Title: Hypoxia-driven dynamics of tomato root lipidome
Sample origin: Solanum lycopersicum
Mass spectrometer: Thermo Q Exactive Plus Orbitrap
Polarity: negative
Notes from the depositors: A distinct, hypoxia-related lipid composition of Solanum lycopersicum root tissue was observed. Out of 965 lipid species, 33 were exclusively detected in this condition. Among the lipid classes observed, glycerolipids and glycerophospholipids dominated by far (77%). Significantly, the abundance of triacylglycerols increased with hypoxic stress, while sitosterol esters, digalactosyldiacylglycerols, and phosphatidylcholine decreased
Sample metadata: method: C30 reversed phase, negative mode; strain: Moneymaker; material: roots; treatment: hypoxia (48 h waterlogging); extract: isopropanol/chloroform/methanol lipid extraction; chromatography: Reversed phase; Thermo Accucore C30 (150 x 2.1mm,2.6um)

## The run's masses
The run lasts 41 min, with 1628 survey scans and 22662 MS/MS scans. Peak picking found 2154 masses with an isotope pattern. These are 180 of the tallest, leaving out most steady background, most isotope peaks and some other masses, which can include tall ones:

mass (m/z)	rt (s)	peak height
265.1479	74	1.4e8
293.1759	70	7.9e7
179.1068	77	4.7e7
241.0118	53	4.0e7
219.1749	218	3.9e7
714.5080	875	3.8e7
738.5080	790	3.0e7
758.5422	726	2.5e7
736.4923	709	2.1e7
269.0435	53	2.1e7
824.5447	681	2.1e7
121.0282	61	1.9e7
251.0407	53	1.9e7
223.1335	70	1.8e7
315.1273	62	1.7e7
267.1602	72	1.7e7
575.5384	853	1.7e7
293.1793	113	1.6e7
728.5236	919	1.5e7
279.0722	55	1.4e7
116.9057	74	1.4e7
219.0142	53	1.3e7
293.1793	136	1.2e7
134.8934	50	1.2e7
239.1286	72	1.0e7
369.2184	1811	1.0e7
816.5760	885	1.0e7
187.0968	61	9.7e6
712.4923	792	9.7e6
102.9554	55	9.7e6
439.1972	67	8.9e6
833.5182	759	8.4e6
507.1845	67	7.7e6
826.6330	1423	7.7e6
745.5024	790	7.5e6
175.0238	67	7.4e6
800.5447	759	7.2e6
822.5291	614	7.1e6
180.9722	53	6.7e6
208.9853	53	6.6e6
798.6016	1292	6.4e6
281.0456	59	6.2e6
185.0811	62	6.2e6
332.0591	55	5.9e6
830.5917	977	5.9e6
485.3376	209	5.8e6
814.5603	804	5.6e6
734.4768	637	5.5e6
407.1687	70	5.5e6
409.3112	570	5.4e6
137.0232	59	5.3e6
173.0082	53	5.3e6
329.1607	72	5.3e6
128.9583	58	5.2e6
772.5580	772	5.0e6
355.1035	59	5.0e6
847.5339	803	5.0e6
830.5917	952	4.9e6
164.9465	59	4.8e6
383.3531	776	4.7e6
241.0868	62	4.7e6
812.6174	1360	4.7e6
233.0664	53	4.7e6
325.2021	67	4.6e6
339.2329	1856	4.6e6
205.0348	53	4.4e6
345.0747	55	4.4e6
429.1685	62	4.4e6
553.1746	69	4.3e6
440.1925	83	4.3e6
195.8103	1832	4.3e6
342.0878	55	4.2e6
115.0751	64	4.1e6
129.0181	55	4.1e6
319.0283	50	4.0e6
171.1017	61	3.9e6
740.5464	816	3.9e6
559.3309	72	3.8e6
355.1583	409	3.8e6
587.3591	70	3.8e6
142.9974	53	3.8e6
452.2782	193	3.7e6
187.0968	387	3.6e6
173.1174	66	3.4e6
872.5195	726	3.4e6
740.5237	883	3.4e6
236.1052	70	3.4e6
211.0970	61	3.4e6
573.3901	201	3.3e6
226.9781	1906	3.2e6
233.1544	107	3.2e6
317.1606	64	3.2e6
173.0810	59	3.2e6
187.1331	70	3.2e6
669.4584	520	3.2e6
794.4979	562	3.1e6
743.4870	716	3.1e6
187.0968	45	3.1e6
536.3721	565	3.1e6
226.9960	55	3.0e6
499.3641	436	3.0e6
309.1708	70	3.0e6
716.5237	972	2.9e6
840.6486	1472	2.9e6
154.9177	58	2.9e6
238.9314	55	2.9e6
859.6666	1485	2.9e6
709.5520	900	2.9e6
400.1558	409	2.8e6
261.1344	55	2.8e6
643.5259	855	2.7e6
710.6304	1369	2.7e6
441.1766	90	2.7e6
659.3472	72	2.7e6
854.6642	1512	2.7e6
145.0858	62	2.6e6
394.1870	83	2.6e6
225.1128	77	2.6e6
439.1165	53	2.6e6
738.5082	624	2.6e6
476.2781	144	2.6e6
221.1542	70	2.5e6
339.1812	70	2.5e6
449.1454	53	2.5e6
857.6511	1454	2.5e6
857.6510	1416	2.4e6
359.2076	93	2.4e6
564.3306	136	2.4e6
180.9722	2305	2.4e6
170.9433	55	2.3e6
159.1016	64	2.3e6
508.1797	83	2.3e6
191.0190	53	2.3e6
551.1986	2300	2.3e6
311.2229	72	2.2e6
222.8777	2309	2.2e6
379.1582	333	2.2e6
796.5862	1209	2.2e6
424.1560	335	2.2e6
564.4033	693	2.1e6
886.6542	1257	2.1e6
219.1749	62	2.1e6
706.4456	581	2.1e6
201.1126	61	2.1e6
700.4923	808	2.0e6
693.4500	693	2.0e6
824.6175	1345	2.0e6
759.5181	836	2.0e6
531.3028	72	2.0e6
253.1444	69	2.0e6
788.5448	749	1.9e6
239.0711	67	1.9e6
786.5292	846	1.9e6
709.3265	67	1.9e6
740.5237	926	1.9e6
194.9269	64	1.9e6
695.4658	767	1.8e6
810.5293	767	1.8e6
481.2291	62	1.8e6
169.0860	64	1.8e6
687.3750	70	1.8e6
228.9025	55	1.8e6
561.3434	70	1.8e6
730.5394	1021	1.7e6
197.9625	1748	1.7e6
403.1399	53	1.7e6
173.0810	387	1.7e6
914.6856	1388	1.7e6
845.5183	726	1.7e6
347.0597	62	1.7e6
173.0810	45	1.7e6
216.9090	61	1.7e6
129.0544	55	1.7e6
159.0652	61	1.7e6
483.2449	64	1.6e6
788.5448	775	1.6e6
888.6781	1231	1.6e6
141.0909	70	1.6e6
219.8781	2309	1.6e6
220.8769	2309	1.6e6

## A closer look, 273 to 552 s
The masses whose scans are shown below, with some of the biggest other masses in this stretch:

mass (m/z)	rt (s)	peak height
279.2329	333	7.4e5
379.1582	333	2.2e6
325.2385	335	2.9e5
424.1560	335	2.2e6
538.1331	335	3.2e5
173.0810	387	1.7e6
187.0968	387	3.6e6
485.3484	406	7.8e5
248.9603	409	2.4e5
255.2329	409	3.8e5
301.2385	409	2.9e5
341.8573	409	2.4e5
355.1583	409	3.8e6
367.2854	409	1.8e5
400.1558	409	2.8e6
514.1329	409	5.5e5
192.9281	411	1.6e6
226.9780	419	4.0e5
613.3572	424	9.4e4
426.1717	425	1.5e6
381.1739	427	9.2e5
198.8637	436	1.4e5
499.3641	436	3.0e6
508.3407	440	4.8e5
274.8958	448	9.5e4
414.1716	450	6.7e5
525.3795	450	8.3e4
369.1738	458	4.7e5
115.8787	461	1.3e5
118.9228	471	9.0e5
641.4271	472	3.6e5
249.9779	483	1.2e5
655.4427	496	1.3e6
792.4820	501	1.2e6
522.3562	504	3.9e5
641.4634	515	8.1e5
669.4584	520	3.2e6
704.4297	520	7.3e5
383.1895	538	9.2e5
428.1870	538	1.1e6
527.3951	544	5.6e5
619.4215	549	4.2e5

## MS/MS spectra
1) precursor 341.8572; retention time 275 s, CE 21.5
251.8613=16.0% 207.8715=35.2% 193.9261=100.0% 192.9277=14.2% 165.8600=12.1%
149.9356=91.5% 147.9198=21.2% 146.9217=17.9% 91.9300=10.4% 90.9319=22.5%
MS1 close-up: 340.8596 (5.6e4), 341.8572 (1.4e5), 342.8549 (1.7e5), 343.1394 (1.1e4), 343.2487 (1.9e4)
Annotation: Reads as inorganic or metal-containing ion.

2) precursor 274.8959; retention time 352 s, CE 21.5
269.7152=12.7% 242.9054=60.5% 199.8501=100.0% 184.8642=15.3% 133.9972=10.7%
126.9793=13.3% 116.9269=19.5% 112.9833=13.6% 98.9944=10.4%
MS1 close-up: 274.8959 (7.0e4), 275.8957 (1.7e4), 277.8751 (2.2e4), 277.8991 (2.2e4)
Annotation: Reads as inorganic or metal-containing ion.

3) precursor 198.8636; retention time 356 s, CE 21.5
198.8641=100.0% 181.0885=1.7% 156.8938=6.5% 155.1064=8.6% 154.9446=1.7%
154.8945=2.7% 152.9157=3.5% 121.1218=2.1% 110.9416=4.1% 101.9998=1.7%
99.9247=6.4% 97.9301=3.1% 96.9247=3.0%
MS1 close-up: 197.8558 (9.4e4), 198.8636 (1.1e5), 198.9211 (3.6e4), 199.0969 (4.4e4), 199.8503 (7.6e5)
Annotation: Reads as inorganic or metal-containing ion. The spectrum may be mixed.

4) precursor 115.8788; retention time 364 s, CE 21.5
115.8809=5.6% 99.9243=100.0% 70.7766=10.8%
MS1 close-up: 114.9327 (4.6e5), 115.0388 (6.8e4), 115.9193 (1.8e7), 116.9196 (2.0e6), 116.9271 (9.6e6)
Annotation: Reads as inorganic or metal-containing ion. A better scan would help confirm this. The spectrum may be mixed.

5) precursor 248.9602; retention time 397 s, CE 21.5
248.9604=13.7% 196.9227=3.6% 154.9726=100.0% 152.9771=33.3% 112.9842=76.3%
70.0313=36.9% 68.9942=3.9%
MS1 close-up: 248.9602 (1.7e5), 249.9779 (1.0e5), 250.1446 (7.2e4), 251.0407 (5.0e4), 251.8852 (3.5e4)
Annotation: Reads as inorganic or metal-containing ion.

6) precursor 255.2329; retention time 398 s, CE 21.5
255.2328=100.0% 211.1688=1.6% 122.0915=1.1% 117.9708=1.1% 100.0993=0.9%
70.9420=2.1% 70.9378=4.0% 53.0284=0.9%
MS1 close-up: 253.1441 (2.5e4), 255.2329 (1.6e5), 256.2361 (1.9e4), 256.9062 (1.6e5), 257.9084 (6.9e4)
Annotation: Best ion formula, uncertain: C16H31O2-.

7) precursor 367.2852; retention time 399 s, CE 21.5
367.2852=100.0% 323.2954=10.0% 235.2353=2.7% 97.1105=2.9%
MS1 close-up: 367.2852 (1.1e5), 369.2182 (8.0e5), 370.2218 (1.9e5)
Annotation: Likely formula C22H40O4 ([M-H]-, ion C22H39O4-).
Ranked candidates for C22H40O4 [M-H]-:
Octadecyl fumarate, CCCCCCCCCCCCCCCCCCOC(=O)C=CC(=O)O, p=0.34
other, p=0.66
Assigned peaks:
367.2852 C22H39O4- (precursor)
323.2954 C21H39O2-

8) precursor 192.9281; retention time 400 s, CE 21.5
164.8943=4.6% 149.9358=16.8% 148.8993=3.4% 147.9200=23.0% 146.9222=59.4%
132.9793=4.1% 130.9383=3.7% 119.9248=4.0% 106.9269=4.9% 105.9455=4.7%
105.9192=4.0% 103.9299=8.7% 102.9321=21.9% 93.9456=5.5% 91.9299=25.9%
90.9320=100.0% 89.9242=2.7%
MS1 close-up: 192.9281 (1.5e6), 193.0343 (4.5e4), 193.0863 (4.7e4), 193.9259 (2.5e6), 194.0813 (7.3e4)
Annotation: Reads as inorganic or metal-containing ion.

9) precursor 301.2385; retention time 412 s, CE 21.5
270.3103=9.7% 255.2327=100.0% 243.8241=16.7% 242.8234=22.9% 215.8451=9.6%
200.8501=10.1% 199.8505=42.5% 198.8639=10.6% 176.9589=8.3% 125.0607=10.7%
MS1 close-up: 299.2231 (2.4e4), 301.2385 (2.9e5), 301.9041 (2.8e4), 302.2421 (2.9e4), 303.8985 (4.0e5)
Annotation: The ion is C17H33O4-. Likely class: Fatty Acyls.
Assigned peaks:
255.2327 C16H31O2-
125.0607 C7H9O2-

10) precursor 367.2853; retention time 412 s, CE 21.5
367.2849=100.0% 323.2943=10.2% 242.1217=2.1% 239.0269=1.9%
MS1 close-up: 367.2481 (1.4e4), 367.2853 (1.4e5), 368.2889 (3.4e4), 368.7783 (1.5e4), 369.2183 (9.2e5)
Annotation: Likely formula C22H40O4 ([M-H]-, ion C22H39O4-).

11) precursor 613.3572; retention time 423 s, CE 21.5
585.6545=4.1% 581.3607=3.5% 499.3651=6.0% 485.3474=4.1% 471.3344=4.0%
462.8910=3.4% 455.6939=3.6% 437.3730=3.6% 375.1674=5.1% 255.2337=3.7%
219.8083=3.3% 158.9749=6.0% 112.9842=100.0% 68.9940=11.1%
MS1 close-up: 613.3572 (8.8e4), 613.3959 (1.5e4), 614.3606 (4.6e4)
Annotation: The ion is C30H52F3O9-. This ion alone may not settle the call.

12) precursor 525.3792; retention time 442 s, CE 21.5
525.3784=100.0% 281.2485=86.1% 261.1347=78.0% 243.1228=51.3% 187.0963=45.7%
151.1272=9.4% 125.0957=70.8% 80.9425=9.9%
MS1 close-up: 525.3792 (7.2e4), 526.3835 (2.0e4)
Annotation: The ion is C30H53O7-.
Assigned peaks:
525.3784 C30H53O7- (precursor)
281.2485 C18H33O2-
261.1347 C12H21O6-
243.1228 C12H19O5-

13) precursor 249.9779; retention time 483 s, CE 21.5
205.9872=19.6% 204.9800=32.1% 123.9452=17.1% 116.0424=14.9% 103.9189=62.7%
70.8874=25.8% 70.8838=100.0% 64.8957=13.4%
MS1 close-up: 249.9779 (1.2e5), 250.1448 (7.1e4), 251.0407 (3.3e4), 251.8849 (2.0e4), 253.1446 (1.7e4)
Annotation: Reads as inorganic or metal-containing ion.

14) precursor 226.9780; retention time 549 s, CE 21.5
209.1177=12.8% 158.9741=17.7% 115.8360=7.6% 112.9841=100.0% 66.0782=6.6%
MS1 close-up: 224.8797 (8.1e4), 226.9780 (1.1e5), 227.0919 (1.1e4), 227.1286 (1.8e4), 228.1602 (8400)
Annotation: Reads as inorganic or metal-containing ion. A better scan would help confirm this.

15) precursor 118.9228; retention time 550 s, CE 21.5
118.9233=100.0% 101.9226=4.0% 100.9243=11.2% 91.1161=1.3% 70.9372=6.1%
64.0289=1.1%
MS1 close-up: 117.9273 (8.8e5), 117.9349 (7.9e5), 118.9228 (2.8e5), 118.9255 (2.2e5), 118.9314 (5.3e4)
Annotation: Reads as inorganic or metal-containing ion. The spectrum may be mixed.

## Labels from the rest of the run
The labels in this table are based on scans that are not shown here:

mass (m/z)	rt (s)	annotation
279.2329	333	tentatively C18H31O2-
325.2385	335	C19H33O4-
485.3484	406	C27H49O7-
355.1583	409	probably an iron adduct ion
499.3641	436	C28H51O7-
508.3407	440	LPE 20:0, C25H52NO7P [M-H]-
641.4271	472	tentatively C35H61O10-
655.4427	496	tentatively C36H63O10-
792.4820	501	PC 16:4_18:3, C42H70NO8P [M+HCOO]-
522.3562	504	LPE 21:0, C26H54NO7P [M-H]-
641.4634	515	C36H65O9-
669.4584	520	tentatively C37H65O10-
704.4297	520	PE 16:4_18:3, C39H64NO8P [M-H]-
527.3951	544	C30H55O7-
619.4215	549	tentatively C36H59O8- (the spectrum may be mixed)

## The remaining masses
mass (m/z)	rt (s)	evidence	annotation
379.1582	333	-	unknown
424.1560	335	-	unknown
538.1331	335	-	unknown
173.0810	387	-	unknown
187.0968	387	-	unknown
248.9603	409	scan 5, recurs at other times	probably an inorganic or metal-containing ion (perhaps background, or a peak's tail)
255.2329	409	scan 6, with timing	C16H31O2-, probably an in-source fragment of the molecule that gives 301.2385 (C17H33O4-)
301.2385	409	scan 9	C17H33O4-
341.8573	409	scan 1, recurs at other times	probably an inorganic or metal-containing ion (perhaps background, or a peak's tail)
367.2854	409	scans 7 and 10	probably C22H40O4 [M-H]-
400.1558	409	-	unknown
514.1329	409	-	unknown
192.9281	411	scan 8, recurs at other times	probably an inorganic or metal-containing ion (perhaps background, or a peak's tail)
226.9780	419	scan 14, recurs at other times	probably an inorganic or metal-containing ion (perhaps background, or a peak's tail)
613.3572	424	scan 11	probably C30H52F3O9-
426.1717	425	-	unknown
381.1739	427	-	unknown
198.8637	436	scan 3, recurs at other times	probably an inorganic or metal-containing ion (perhaps background, or a peak's tail)
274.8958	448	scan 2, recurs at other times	probably an inorganic or metal-containing ion (perhaps background, or a peak's tail)
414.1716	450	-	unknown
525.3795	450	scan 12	C30H53O7-
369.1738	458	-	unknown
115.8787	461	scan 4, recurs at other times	probably an inorganic or metal-containing ion (perhaps background, or a peak's tail)
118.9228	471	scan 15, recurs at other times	probably an inorganic or metal-containing ion (perhaps background, or a peak's tail)
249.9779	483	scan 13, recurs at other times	probably an inorganic or metal-containing ion (perhaps background, or a peak's tail)
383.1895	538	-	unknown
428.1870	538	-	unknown